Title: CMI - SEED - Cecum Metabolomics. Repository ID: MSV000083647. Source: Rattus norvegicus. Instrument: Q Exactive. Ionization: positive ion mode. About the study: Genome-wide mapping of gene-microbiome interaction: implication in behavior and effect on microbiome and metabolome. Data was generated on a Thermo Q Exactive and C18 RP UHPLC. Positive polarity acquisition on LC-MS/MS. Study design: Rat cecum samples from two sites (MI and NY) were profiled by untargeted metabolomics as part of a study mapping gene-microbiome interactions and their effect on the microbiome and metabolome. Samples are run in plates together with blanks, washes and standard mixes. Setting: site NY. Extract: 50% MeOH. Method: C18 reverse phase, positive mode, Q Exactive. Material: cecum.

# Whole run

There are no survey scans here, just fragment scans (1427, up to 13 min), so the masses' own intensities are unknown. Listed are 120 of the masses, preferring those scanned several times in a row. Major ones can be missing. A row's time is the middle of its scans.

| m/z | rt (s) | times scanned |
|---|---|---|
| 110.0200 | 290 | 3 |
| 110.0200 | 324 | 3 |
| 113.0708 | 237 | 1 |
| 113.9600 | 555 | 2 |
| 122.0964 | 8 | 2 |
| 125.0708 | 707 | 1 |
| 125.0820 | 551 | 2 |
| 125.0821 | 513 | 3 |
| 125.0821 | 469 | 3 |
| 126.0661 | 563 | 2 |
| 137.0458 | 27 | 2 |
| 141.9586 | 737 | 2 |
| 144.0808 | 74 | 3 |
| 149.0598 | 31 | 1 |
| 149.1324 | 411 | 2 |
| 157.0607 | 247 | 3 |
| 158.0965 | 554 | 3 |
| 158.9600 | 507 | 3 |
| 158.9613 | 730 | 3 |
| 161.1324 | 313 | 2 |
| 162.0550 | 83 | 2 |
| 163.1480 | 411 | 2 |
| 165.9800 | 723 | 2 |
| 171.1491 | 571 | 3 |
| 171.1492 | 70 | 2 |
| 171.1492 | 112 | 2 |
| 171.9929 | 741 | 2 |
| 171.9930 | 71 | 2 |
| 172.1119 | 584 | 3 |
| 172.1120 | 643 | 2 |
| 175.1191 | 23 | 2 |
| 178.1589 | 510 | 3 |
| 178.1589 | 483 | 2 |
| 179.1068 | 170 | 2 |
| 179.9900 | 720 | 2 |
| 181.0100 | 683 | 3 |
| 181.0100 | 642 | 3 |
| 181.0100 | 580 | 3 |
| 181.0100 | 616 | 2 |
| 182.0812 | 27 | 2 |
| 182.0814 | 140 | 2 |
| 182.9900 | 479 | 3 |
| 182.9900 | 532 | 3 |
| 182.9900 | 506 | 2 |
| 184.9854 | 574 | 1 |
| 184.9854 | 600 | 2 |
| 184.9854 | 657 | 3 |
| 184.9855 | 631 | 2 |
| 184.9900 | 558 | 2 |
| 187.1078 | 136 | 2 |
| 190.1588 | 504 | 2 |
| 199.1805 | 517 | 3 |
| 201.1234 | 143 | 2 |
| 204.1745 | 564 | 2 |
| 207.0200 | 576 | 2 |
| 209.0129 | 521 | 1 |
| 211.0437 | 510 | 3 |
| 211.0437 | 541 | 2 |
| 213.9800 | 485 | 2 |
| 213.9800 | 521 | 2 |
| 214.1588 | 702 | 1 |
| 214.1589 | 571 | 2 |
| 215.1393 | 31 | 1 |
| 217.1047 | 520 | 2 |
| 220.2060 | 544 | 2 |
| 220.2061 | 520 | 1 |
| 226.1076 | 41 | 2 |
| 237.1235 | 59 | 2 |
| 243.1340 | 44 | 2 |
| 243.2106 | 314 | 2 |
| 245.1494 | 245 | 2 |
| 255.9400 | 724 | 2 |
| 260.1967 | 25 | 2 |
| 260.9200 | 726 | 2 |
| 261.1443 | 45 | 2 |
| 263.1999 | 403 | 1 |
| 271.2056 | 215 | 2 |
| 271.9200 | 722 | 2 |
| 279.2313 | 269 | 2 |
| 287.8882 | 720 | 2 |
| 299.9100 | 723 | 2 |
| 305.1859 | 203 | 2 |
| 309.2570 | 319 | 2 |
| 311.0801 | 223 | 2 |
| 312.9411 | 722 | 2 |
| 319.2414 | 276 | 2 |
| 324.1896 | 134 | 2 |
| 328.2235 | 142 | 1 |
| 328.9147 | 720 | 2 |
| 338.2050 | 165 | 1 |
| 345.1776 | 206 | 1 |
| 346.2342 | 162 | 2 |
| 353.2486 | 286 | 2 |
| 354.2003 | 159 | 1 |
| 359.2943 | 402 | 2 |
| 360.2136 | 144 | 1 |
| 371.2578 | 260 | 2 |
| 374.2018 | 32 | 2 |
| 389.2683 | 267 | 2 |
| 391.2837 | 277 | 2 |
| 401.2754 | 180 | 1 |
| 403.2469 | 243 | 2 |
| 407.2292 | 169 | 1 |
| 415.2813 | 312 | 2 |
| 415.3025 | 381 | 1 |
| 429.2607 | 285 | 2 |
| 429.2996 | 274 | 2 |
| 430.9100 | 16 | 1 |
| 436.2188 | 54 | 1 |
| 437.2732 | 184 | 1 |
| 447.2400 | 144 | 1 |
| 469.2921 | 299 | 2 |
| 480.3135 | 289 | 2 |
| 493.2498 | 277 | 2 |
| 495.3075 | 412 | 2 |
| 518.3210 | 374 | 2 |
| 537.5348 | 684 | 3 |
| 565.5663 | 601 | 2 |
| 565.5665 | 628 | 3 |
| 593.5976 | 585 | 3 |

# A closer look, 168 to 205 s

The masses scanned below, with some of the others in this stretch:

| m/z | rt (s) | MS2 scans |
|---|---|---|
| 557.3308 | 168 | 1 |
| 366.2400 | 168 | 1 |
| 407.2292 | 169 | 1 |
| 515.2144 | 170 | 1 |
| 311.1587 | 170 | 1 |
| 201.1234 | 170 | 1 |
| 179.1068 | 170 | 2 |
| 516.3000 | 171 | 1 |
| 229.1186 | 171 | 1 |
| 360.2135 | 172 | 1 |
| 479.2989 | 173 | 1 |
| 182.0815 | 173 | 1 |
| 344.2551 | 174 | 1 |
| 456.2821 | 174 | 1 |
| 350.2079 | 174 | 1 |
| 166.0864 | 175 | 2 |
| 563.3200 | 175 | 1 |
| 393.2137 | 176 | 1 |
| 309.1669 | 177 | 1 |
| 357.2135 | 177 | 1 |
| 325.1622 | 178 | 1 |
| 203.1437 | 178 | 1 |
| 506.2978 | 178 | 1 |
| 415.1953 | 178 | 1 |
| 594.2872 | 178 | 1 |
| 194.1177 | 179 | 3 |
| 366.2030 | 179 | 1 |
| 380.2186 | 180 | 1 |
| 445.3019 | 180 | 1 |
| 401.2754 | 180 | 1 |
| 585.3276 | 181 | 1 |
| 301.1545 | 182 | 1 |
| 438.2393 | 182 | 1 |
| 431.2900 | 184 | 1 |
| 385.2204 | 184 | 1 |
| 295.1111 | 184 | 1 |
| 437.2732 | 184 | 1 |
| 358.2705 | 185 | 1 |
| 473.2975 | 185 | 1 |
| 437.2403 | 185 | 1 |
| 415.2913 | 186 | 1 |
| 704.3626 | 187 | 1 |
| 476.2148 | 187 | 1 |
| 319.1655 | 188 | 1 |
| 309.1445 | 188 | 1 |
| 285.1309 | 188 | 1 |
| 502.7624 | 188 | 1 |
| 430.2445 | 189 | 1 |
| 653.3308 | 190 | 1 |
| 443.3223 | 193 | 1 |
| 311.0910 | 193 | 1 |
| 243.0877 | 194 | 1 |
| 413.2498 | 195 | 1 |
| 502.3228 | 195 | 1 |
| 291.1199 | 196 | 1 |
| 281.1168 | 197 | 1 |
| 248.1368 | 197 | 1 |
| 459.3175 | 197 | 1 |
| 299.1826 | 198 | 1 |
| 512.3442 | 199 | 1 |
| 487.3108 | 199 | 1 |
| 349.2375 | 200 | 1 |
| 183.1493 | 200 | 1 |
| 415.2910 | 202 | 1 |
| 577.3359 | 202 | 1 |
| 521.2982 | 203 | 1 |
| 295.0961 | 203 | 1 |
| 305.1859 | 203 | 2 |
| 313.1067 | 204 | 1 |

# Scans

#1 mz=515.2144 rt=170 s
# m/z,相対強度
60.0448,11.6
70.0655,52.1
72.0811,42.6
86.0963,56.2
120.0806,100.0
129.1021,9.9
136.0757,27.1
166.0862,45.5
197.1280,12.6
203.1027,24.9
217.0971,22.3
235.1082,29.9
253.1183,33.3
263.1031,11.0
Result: Likely formula C25H30N4O8 ([M+H]+, ion C25H31N4O8+).
Chance of each structure for C25H30N4O8 [M+H]+:
- 0.20 NC(Cc1ccccc1)C(=O)NC(CC(=O)O)C(=O)NC(CO)C(=O)NC(Cc1ccccc1)C(=O)O (in silico)
- 0.80 something else
Peak assignments:
- 263.1031 C13H15N2O4+
- 253.1183 C12H17N2O4+
- 235.1082 C12H15N2O3+
- 217.0971 C12H13N2O2+
- 203.1027 C8H15N2O4+
- 197.1280 C10H17N2O2+
- 166.0862 C9H12NO2+
- 136.0757 C8H10NO+
- 129.1021 C6H13N2O+
- 120.0806 C8H10N+
- 86.0963 C5H12N+
- 72.0811 C4H10N+
- 70.0655 C4H8N+
- 60.0448 C2H6NO+

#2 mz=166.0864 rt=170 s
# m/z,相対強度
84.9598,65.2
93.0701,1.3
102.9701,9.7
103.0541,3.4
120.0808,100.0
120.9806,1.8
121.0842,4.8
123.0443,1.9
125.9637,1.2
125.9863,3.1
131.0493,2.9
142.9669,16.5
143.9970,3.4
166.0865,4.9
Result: Tentatively Phenylalanine, NC(Cc1ccccc1)C(=O)O (C9H11NO2, [M+H]+).
Chance of each structure for C9H11NO2 [M+H]+:
- 0.63 Phenylalanine, NC(Cc1ccccc1)C(=O)O
- 0.37 something else
Peak assignments:
- 166.0865 C9H12NO2+ (precursor)
- 120.0808 C8H10N+ loss of CH2O2

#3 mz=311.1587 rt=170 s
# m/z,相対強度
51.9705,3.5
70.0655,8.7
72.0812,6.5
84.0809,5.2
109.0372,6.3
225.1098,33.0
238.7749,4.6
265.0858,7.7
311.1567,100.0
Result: By mass alone: 84.0809 C5H10N+, 72.0812 C4H10N+, 70.0655 C4H8N+.

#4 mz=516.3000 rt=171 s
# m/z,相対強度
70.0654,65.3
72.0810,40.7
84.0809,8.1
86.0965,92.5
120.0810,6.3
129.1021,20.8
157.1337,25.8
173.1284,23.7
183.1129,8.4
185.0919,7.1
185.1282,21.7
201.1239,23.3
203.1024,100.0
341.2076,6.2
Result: Likely formula C23H41N5O8 ([M+H]+, ion C23H42N5O8+).
Peak assignments:
- 341.2076 C17H29N2O5+
- 203.1024 C8H15N2O4+
- 201.1239 C9H17N2O3+
- 185.1282 C9H17N2O2+
- 185.0919 C8H13N2O3+
- 183.1129 C9H15N2O2+
- 173.1284 C8H17N2O2+
- 157.1337 C8H17N2O+
- 129.1021 C6H13N2O+
- 120.0810 C8H10N+
- 86.0965 C5H12N+
- 84.0809 C5H10N+
- 72.0810 C4H10N+
- 70.0654 C4H8N+

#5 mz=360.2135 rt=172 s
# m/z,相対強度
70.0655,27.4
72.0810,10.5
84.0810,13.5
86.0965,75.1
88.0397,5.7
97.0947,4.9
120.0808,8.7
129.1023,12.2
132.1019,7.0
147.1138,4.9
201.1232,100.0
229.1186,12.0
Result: Likely formula C16H29N3O6 ([M+H]+, ion C16H30N3O6+).
Chance of each structure for C16H29N3O6 [M+H]+:
- 0.11 Ile-Asp-Ile, CCC(C)C(N)C(=O)NC(CC(=O)O)C(=O)NC(C(=O)O)C(C)CC
- 0.08 Leu-Asp-Leu, CC(C)CC(N)C(=O)NC(CC(=O)O)C(=O)NC(CC(C)C)C(=O)O
- 0.07 Leu-Asp-Ile, CCC(C)C(NC(=O)C(CC(=O)O)NC(=O)C(N)CC(C)C)C(=O)O
- 0.06 Ile-Asp-Leu, CCC(C)C(N)C(=O)NC(CC(=O)O)C(=O)NC(CC(C)C)C(=O)O
- 0.68 something else
Peak assignments:
- 229.1186 C10H17N2O4+
- 201.1232 C9H17N2O3+
- 132.1019 C6H14NO2+
- 129.1023 C6H13N2O+
- 120.0808 C8H10N+
- 88.0397 C3H6NO2+
- 86.0965 C5H12N+
- 84.0810 C5H10N+
- 72.0810 C4H10N+
- 70.0655 C4H8N+

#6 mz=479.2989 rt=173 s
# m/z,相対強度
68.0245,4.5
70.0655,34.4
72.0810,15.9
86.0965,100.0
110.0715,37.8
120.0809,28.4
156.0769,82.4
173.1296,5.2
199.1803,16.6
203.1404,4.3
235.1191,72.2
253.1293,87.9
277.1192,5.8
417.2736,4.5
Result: Likely formula C23H38N6O5 ([M+H]+, ion C23H39N6O5+).
Chance of each structure for C23H38N6O5 [M+H]+:
- 0.05 CC(C)CC(N)C(=O)NC(CC(C)C)C(=O)N1CCCC1C(=O)NC(Cc1cnc[nH]1)C(=O)O (in silico)
- 0.05 CCC(C)C(NC(=O)C(N)CC(C)C)C(=O)N1CCCC1C(=O)NC(Cc1cnc[nH]1)C(=O)O (in silico)
- 0.90 something else
Peak assignments:
- 277.1192 C14H17N2O4+
- 253.1293 C11H17N4O3+
- 235.1191 C11H15N4O2+
- 199.1803 C11H23N2O+
- 156.0769 C6H10N3O2+
- 120.0809 C8H10N+
- 110.0715 C5H8N3+
- 86.0965 C5H12N+
- 72.0810 C4H10N+
- 70.0655 C4H8N+

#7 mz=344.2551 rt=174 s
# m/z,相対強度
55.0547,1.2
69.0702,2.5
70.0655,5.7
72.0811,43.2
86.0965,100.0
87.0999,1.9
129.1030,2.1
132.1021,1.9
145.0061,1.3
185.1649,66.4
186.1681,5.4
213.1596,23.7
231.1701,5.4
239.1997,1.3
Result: Likely formula C17H33N3O4 ([M+H]+, ion C17H34N3O4+).
Chance of each structure for C17H33N3O4 [M+H]+:
- 0.06 Val-Ile-Ile, CCC(C)C(NC(=O)C(NC(=O)C(N)C(C)C)C(C)CC)C(=O)O
- 0.04 Val-Ile-Leu, CCC(C)C(NC(=O)C(N)C(C)C)C(=O)NC(CC(C)C)C(=O)O
- 0.03 Val-Leu-Ile, CCC(C)C(NC(=O)C(CC(C)C)NC(=O)C(N)C(C)C)C(=O)O
- 0.87 something else
Peak assignments:
- 231.1701 C11H23N2O3+
- 213.1596 C11H21N2O2+
- 185.1649 C10H21N2O+
- 86.0965 C5H12N+
- 72.0811 C4H10N+
- 70.0655 C4H8N+

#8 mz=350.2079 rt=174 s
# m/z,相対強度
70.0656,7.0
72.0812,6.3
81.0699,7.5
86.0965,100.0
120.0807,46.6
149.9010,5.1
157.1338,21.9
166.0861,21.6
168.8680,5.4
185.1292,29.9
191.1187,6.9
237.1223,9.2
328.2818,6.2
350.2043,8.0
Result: Likely Ile-Ala-Phe, CCC(C)C(N)C(=O)NC(C)C(=O)NC(Cc1ccccc1)C(=O)O or a close isomer (C18H27N3O4, [M+H]+). Class: Polypeptides.
Peak assignments:
- 350.2043 C18H28N3O4+ (precursor)
- 237.1223 C12H17N2O3+
- 191.1187 C11H15N2O+
- 185.1292 C9H17N2O2+
- 166.0861 C9H12NO2+
- 157.1338 C8H17N2O+
- 120.0807 C8H10N+
- 86.0965 C5H12N+
- 81.0699 C6H9+
- 72.0812 C4H10N+
- 70.0656 C4H8N+

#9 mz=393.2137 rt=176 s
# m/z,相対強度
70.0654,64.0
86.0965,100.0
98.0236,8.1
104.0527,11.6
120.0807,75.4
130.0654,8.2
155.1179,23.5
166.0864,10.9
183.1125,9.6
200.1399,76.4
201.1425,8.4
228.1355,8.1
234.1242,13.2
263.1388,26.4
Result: Tentatively Asn-Ile-Phe, CCC(C)C(NC(=O)C(N)CC(N)=O)C(=O)NC(Cc1ccccc1)C(=O)O or a related isomer (C19H28N4O5, [M+H]+).
Peak assignments:
- 263.1388 C14H19N2O3+
- 234.1242 C12H16N3O2+
- 200.1399 C9H18N3O2+
- 183.1125 C9H15N2O2+
- 166.0864 C9H12NO2+
- 155.1179 C8H15N2O+
- 130.0654 C9H8N+
- 120.0807 C8H10N+
- 98.0236 C4H4NO2+
- 86.0965 C5H12N+
- 70.0654 C4H8N+

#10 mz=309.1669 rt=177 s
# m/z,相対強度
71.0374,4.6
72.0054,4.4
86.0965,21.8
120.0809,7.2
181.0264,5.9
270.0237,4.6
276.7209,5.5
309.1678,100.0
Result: By mass alone: 120.0809 C8H10N+, 86.0965 C5H12N+.

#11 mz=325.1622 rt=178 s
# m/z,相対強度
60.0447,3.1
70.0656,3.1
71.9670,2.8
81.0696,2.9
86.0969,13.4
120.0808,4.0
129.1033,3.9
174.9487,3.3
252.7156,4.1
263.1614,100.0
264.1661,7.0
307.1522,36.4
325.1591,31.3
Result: Losses from the precursor: H2O to 307.1522. By mass alone: 86.0969 C5H12N+.

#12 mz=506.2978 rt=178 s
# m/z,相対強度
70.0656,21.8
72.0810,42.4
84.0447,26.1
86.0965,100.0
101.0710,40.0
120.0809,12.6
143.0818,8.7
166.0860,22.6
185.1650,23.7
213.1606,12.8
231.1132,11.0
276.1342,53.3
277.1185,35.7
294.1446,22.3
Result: Likely formula C25H39N5O6 ([M+H]+, ion C25H40N5O6+). Class: Polypeptides.
Chance of each structure for C25H39N5O6 [M+H]+:
- 0.20 CCC(C)C(N)C(=O)NC(C(=O)NC(CCC(N)=O)C(=O)NC(Cc1ccccc1)C(=O)O)C(C)C (in silico)
- 0.80 something else
Peak assignments:
- 294.1446 C14H20N3O4+
- 277.1185 C14H17N2O4+
- 276.1342 C14H18N3O3+
- 231.1132 C13H15N2O2+
- 213.1606 C11H21N2O2+
- 185.1650 C10H21N2O+
- 166.0860 C9H12NO2+
- 143.0818 C6H11N2O2+
- 120.0809 C8H10N+
- 101.0710 C4H9N2O+
- 86.0965 C5H12N+
- 84.0447 C4H6NO+
- 72.0810 C4H10N+
- 70.0656 C4H8N+

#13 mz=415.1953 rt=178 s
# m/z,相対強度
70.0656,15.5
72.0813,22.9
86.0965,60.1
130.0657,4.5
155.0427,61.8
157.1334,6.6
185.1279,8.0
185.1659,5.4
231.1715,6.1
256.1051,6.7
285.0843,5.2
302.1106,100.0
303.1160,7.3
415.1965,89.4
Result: Elutes with scan 9, and together they fit one molecule, C19H28N4O5, as [M+H]+ there and [M+Na]+ here. That would make the ion C19H28N4NaO5+.
Peak assignments:
- 415.1965 C19H28N4NaO5+ (precursor)
- 302.1106 C13H17N3NaO4+
- 285.0843 C13H14N2NaO4+
- 256.1051 C12H15N3NaO2+
- 231.1715 C14H24NaO+
- 185.1279 C9H17N2O2+
- 157.1334 C8H17N2O+
- 155.0427 C4H8N2NaO3+
- 130.0657 C9H8N+
- 86.0965 C5H12N+
- 72.0813 C4H10N+
- 70.0656 C4H8N+

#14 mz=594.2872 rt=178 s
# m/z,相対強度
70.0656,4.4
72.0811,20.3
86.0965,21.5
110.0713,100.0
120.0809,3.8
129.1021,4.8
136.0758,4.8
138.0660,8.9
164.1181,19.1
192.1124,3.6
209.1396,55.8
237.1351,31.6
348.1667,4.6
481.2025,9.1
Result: Ion formula probably C26H40N7O9+.
Peak assignments:
- 481.2025 C20H29N6O8+
- 237.1351 C11H17N4O2+
- 209.1396 C10H17N4O+
- 164.1181 C9H14N3+
- 138.0660 C6H8N3O+
- 136.0758 C8H10NO+
- 129.1021 C6H13N2O+
- 110.0713 C5H8N3+
- 86.0965 C5H12N+
- 72.0811 C4H10N+
- 70.0656 C4H8N+

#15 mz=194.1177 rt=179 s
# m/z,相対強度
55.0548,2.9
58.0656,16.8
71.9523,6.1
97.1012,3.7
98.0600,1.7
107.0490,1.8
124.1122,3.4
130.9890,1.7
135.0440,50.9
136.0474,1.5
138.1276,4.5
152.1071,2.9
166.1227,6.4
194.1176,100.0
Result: Tentatively (4-carboxyphenyl)methyl-trimethylazanium, C[N+](C)(C)Cc1ccc(C(=O)O)cc1 (C11H16NO2, [M]+).
Chance of each structure for C11H16NO2 [M]+:
- 0.54 (4-carboxyphenyl)methyl-trimethylazanium, C[N+](C)(C)Cc1ccc(C(=O)O)cc1
- 0.06 (3-carboxyphenyl)methyl-trimethylazanium, C[N+](C)(C)Cc1cccc(C(=O)O)c1
- 0.40 something else
Peak assignments:
- 194.1176 C11H16NO2+ (precursor)
- 166.1227 C10H16NO+ loss of CO
- 152.1071 C9H14NO+ loss of C2H2O
- 138.1276 C9H16N+ loss of C2O2
- 135.0440 C8H7O2+ loss of C3H9N
- 124.1122 C8H14N+ loss of C3H2O2
- 97.1012 C7H13+ loss of C4H3NO2
- 58.0656 C3H8N+
- 55.0548 C4H7+

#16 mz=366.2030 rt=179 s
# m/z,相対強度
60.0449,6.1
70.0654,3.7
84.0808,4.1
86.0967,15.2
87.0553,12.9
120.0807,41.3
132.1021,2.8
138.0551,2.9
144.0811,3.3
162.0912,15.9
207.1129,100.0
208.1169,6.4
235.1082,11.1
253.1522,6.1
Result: Likely formula C18H27N3O5 ([M+H]+, ion C18H28N3O5+). Class: Polypeptides.
Chance of each structure for C18H27N3O5 [M+H]+:
- 0.20 Ser-Phe-Leu, CC(C)CC(NC(=O)C(Cc1ccccc1)NC(=O)C(N)CO)C(=O)O
- 0.14 Ser-Phe-Ile, CCC(C)C(NC(=O)C(Cc1ccccc1)NC(=O)C(N)CO)C(=O)O
- 0.66 something else
Peak assignments:
- 235.1082 C12H15N2O3+
- 207.1129 C11H15N2O2+
- 162.0912 C10H12NO+
- 120.0807 C8H10N+
- 87.0553 C3H7N2O+
- 86.0967 C5H12N+
- 84.0808 C5H10N+
- 60.0449 C2H6NO+

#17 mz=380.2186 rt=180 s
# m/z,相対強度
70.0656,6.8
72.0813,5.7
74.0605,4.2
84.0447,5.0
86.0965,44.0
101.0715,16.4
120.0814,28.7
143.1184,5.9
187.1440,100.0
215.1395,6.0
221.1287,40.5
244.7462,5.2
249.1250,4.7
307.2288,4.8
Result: Likely formula C19H29N3O5 ([M+H]+, ion C19H30N3O5+).
Chance of each structure for C19H29N3O5 [M+H]+:
- 0.16 Thr-Phe-Ile, CCC(C)C(NC(=O)C(Cc1ccccc1)NC(=O)C(N)C(C)O)C(=O)O
- 0.05 Thr-Phe-Leu, CC(C)CC(NC(=O)C(Cc1ccccc1)NC(=O)C(N)C(C)O)C(=O)O
- 0.79 something else
Peak assignments:
- 221.1287 C12H17N2O2+
- 215.1395 C10H19N2O3+
- 187.1440 C9H19N2O2+
- 143.1184 C7H15N2O+
- 120.0814 C8H10N+
- 101.0715 C4H9N2O+
- 86.0965 C5H12N+
- 84.0447 C4H6NO+
- 74.0605 C3H8NO+
- 72.0813 C4H10N+
- 70.0656 C4H8N+

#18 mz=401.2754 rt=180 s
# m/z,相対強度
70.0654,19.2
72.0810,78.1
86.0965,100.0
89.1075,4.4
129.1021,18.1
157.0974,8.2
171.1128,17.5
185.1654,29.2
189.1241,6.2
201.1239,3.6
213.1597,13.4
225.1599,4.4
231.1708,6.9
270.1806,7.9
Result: Likely formula C19H36N4O5 ([M+H]+, ion C19H37N4O5+).
Peak assignments:
- 270.1806 C13H24N3O3+
- 231.1708 C11H23N2O3+
- 225.1599 C12H21N2O2+
- 213.1597 C11H21N2O2+
- 189.1241 C8H17N2O3+
- 185.1654 C10H21N2O+
- 171.1128 C8H15N2O2+
- 157.0974 C7H13N2O2+
- 129.1021 C6H13N2O+
- 89.1075 C4H13N2+
- 86.0965 C5H12N+
- 72.0810 C4H10N+
- 70.0654 C4H8N+

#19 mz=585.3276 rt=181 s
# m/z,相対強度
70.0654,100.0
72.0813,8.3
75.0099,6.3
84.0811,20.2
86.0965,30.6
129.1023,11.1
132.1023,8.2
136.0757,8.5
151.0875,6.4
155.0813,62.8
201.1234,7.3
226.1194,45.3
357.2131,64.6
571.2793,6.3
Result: By mass alone: 136.0757 C8H10NO+, 132.1023 C6H14NO2+, 129.1023 C6H13N2O+, 86.0965 C5H12N+, 84.0811 C5H10N+, 72.0813 C4H10N+, 70.0654 C4H8N+.

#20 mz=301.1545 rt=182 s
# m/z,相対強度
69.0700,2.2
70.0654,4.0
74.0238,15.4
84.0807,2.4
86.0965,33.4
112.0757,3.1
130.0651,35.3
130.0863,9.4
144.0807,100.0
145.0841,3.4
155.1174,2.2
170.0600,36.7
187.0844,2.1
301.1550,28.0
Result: Ion formula C17H21N2O3+; adduct and structure open.
Peak assignments:
- 301.1550 C17H21N2O3+ (precursor)
- 170.0600 C11H8NO+
- 144.0807 C10H10N+
- 130.0863 C6H12NO2+
- 130.0651 C9H8N+
- 86.0965 C5H12N+
- 74.0238 C2H4NO2+

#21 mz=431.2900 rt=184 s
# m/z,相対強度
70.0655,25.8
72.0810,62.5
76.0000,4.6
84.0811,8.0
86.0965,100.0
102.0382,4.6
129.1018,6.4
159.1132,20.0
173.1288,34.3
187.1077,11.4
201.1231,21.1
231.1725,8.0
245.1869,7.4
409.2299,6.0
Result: Candidate ion formulas, none certain: C25H39N2O4+, score 0.80. Top candidate: [M+H]+ of C25H38N2O4. Assuming C25H39N2O4+: assigned product ions: 245.1869 C12H25N2O3+, 201.1231 C9H17N2O3+, 187.1077 C8H15N2O3+, 173.1288 C8H17N2O2+, 159.1132 C7H15N2O2+, 129.1018 C6H13N2O+, 86.0965 C5H12N+, 84.0811 C5H10N+, 72.0810 C4H10N+, 70.0655 C4H8N+.

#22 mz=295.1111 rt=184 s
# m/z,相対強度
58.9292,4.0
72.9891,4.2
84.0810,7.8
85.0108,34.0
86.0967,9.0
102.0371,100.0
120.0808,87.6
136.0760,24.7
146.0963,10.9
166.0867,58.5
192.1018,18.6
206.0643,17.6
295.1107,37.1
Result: Likely formula C14H18N2O3S ([M+H]+, ion C14H19N2O3S+). Class: Carboxylic acids and derivatives.
Peak assignments:
- 295.1107 C14H19N2O3S+ (precursor)
- 206.0643 C11H12NOS+ loss of C3H7NO2
- 192.1018 C11H14NO2+
- 166.0867 C9H12NO2+
- 146.0963 C10H12N+
- 136.0760 C8H10NO+
- 120.0808 C8H10N+
- 102.0371 C4H8NS+
- 86.0967 C5H12N+
- 85.0108 C4H5S+
- 84.0810 C5H10N+

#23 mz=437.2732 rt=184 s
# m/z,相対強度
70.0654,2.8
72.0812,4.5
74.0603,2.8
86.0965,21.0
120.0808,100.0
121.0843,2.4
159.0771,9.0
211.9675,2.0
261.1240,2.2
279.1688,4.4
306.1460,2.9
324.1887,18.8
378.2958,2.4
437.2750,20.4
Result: Likely formula C20H38N4O5 ([M+Na]+, ion C20H38N4NaO5+). Class: Polypeptides. Another ion of the same compound would help confirm this.
Peak assignments:
- 437.2750 C20H38N4NaO5+ (precursor)
- 324.1887 C14H27N3NaO4+
- 279.1688 C13H24N2NaO3+
- 120.0808 C8H10N+
- 86.0965 C5H12N+
- 72.0812 C4H10N+

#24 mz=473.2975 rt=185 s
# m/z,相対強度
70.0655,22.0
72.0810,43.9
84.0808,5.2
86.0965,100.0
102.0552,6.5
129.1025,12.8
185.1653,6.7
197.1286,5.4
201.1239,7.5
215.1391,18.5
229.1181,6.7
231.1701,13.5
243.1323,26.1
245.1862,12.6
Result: Likely formula C22H40N4O7 ([M+H]+, ion C22H41N4O7+).
Peak assignments:
- 245.1862 C12H25N2O3+
- 231.1701 C11H23N2O3+
- 229.1181 C10H17N2O4+
- 215.1391 C10H19N2O3+
- 201.1239 C9H17N2O3+
- 197.1286 C10H17N2O2+
- 185.1653 C10H21N2O+
- 129.1025 C6H13N2O+
- 102.0552 C4H8NO2+
- 86.0965 C5H12N+
- 84.0808 C5H10N+
- 72.0810 C4H10N+
- 70.0655 C4H8N+

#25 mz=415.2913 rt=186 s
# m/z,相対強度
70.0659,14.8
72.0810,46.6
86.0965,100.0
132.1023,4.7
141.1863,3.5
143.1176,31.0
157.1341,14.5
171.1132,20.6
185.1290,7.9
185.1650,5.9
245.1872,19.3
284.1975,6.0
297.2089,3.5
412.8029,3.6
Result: Appears at about the same time as scan 23, and together they fit one molecule, C20H38N4O5, as [M+Na]+ there and [M+H]+ here. Tentatively CC(C)CC(NC(=O)C(CC(C)C)NC(=O)C(NC(=O)C(C)N)C(C)C)C(=O)O or a related isomer (C20H38N4O5, [M+H]+). Class: Polypeptides.
Peak assignments:
- 284.1975 C14H26N3O3+
- 185.1650 C10H21N2O+
- 185.1290 C9H17N2O2+
- 171.1132 C8H15N2O2+
- 157.1341 C8H17N2O+
- 143.1176 C7H15N2O+
- 132.1023 C6H14NO2+
- 86.0965 C5H12N+
- 72.0810 C4H10N+
- 70.0659 C4H8N+

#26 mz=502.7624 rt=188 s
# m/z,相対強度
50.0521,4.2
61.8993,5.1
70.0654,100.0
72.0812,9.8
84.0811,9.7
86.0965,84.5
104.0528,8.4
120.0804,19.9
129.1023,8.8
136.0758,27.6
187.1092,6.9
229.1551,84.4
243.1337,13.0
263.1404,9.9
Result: By mass alone: 136.0758 C8H10NO+, 129.1023 C6H13N2O+, 120.0804 C8H10N+, 86.0965 C5H12N+, 84.0811 C5H10N+, 72.0812 C4H10N+, 70.0654 C4H8N+.

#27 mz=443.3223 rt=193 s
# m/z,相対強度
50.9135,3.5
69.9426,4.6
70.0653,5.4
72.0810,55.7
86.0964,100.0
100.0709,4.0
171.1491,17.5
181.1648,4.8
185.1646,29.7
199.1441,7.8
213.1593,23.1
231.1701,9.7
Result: Likely formula C22H42N4O5 ([M+H]+, ion C22H43N4O5+). Class: Polypeptides.
Peak assignments:
- 231.1701 C11H23N2O3+
- 213.1593 C11H21N2O2+
- 199.1441 C10H19N2O2+
- 185.1646 C10H21N2O+
- 171.1491 C9H19N2O+
- 86.0964 C5H12N+
- 72.0810 C4H10N+
- 70.0653 C4H8N+

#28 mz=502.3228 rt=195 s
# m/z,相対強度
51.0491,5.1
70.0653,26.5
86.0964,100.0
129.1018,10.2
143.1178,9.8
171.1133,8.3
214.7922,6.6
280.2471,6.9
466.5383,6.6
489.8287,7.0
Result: Likely formula C23H43N5O7 ([M+H]+, ion C23H44N5O7+). This scan alone may not settle the call.
Peak assignments:
- 171.1133 C8H15N2O2+
- 143.1178 C7H15N2O+
- 129.1018 C6H13N2O+
- 86.0964 C5H12N+
- 70.0653 C4H8N+

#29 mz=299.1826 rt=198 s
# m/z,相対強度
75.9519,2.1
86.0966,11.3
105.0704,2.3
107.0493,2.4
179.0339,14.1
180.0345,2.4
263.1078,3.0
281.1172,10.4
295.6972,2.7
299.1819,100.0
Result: By mass alone: 105.0704 C8H9+, 86.0966 C5H12N+.

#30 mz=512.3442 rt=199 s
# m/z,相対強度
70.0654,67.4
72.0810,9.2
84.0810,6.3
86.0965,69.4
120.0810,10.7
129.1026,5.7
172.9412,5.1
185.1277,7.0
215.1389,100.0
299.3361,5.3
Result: Likely formula C25H45N5O6 ([M+H]+, ion C25H46N5O6+).
Peak assignments:
- 215.1389 C10H19N2O3+
- 185.1277 C9H17N2O2+
- 129.1026 C6H13N2O+
- 120.0810 C8H10N+
- 86.0965 C5H12N+
- 84.0810 C5H10N+
- 72.0810 C4H10N+
- 70.0654 C4H8N+

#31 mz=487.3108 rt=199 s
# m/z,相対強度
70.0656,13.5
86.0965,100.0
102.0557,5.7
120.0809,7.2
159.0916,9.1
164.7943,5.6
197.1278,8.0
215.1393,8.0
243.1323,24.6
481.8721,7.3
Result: Likely formula C23H42N4O7 ([M+H]+, ion C23H43N4O7+).
Chance of each structure for C23H42N4O7 [M+H]+:
- 0.06 CCC(C)C(N)C(=O)NC(CCC(=O)O)C(=O)NC(C(=O)NC(CC(C)C)C(=O)O)C(C)CC (in silico)
- 0.05 CCC(C)C(N)C(=O)NC(CCC(=O)O)C(=O)NC(C(=O)NC(C(=O)O)C(C)CC)C(C)CC (in silico)
- 0.89 something else
Peak assignments:
- 215.1393 C10H19N2O3+
- 197.1278 C10H17N2O2+
- 159.0916 C10H11N2+
- 120.0809 C8H10N+
- 102.0557 C4H8NO2+
- 86.0965 C5H12N+
- 70.0656 C4H8N+

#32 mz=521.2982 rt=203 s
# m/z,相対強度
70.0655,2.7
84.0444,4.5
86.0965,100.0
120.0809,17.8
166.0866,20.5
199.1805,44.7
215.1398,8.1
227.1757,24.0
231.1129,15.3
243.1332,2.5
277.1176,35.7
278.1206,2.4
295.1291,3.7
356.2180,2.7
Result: Likely formula C26H40N4O7 ([M+H]+, ion C26H41N4O7+).
Chance of each structure for C26H40N4O7 [M+H]+:
- 0.11 CCC(C)C(N)C(=O)NC(C(=O)NC(CCC(=O)O)C(=O)NC(Cc1ccccc1)C(=O)O)C(C)CC (in silico)
- 0.04 CCC(C)C(N)C(=O)NC(CC(C)C)C(=O)NC(CCC(=O)O)C(=O)NC(Cc1ccccc1)C(=O)O (in silico)
- 0.04 CCC(C)C(NC(=O)C(N)CC(C)C)C(=O)NC(CCC(=O)O)C(=O)NC(Cc1ccccc1)C(=O)O (in silico)
- 0.81 something else
Peak assignments:
- 277.1176 C14H17N2O4+
- 231.1129 C13H15N2O2+
- 227.1757 C12H23N2O2+
- 215.1398 C10H19N2O3+
- 199.1805 C11H23N2O+
- 166.0866 C9H12NO2+
- 120.0809 C8H10N+
- 86.0965 C5H12N+
- 84.0444 C4H6NO+

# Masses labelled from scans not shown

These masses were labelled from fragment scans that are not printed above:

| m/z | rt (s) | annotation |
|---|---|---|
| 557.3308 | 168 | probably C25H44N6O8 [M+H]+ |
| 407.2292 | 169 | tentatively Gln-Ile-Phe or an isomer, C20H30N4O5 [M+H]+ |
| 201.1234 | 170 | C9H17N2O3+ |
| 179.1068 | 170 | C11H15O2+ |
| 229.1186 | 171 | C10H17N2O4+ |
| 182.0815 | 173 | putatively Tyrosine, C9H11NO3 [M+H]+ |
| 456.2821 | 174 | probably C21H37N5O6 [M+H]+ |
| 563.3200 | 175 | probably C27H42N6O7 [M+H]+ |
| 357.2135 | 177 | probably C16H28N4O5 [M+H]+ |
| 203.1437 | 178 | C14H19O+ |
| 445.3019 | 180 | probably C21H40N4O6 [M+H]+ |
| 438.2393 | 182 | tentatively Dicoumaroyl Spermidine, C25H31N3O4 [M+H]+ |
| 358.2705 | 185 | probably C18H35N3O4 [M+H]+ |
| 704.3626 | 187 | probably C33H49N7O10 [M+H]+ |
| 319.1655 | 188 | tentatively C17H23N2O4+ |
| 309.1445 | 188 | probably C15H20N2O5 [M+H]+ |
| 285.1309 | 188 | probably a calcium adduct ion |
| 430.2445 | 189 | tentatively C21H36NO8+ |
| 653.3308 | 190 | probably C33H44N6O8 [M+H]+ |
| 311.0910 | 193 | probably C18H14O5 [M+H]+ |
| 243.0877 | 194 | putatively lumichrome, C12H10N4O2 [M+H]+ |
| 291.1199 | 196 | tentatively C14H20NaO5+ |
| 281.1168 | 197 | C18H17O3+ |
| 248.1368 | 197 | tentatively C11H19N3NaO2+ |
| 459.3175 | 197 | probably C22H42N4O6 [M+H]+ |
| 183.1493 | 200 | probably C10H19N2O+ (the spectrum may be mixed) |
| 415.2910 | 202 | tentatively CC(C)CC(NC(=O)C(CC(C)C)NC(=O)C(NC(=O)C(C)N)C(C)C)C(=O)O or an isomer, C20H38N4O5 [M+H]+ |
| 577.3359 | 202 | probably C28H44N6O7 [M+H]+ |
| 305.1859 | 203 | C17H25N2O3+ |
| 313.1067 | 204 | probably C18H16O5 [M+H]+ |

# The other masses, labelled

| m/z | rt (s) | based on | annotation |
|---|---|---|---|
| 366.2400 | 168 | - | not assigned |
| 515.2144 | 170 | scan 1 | probably C25H30N4O8 [M+H]+ |
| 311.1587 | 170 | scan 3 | not assigned |
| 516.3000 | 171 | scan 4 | probably C23H41N5O8 [M+H]+ |
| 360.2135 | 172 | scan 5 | probably C16H29N3O6 [M+H]+ |
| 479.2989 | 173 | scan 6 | probably C23H38N6O5 [M+H]+ |
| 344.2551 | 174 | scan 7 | probably C17H33N3O4 [M+H]+ |
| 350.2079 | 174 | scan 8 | likely Ile-Ala-Phe or an isomer, C18H27N3O4 [M+H]+ |
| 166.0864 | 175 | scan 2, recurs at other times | tentatively Phenylalanine, C9H11NO2 [M+H]+ (perhaps background, or a peak's tail) |
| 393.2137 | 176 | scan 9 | tentatively Asn-Ile-Phe or an isomer, C19H28N4O5 [M+H]+ |
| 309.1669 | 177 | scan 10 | not assigned |
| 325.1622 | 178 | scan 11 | not assigned |
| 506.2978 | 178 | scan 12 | probably C25H39N5O6 [M+H]+ |
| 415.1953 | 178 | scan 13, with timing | probably [M+Na]+ of the molecule that gives 393.2137 (tentatively Asn-Ile-Phe or an isomer) |
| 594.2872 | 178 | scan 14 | tentatively C26H40N7O9+ |
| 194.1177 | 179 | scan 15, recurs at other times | tentatively (4-carboxyphenyl)methyl-trimethylazanium, C11H16NO2 [M]+, usually a lab contaminant (perhaps background, or a peak's tail) |
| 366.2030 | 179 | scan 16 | probably C18H27N3O5 [M+H]+ |
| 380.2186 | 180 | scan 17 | probably C19H29N3O5 [M+H]+ |
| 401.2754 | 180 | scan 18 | probably C19H36N4O5 [M+H]+ |
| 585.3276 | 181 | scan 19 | not assigned |
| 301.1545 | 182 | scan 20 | C17H21N2O3+ |
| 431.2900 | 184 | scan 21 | not assigned |
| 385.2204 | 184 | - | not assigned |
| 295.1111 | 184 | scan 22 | probably C14H18N2O3S [M+H]+ |
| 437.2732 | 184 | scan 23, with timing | probably [M+Na]+ of the molecule that gives 415.2913 (C20H38N4O5) |
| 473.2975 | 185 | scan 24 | probably C22H40N4O7 [M+H]+ |
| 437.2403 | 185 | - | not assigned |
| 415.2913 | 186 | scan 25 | tentatively CC(C)CC(NC(=O)C(CC(C)C)NC(=O)C(NC(=O)C(C)N)C(C)C)C(=O)O or an isomer, C20H38N4O5 [M+H]+ |
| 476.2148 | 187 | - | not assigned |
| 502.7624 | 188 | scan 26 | not assigned |
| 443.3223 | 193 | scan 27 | probably C22H42N4O5 [M+H]+ |
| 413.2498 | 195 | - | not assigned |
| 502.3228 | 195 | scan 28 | probably C23H43N5O7 [M+H]+ |
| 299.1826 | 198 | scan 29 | not assigned |
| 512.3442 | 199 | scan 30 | probably C25H45N5O6 [M+H]+ |
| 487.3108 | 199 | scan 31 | probably C23H42N4O7 [M+H]+ |
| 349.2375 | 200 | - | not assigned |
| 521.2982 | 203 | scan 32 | probably C26H40N4O7 [M+H]+ |
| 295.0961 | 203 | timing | probably [M+H-H2O]+ of the molecule that gives 313.1067 (C18H16O5) |

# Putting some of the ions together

- At 176 s, 2 masses probably come from one molecule, tentatively Asn-Ile-Phe or an isomer (C19H28N4O5): 393.2137 [M+H]+ and 415.1953 [M+Na]+.
- At 186 s, 2 masses probably come from one molecule, tentatively CC(C)CC(NC(=O)C(CC(C)C)NC(=O)C(NC(=O)C(C)N)C(C)C)C(=O)O or an isomer (C20H38N4O5): 415.2913 [M+H]+ and 437.2732 [M+Na]+.
- At 204 s, 2 masses probably come from one molecule, C18H16O5: 313.1067 [M+H]+ and 295.0961 [M+H-H2O]+.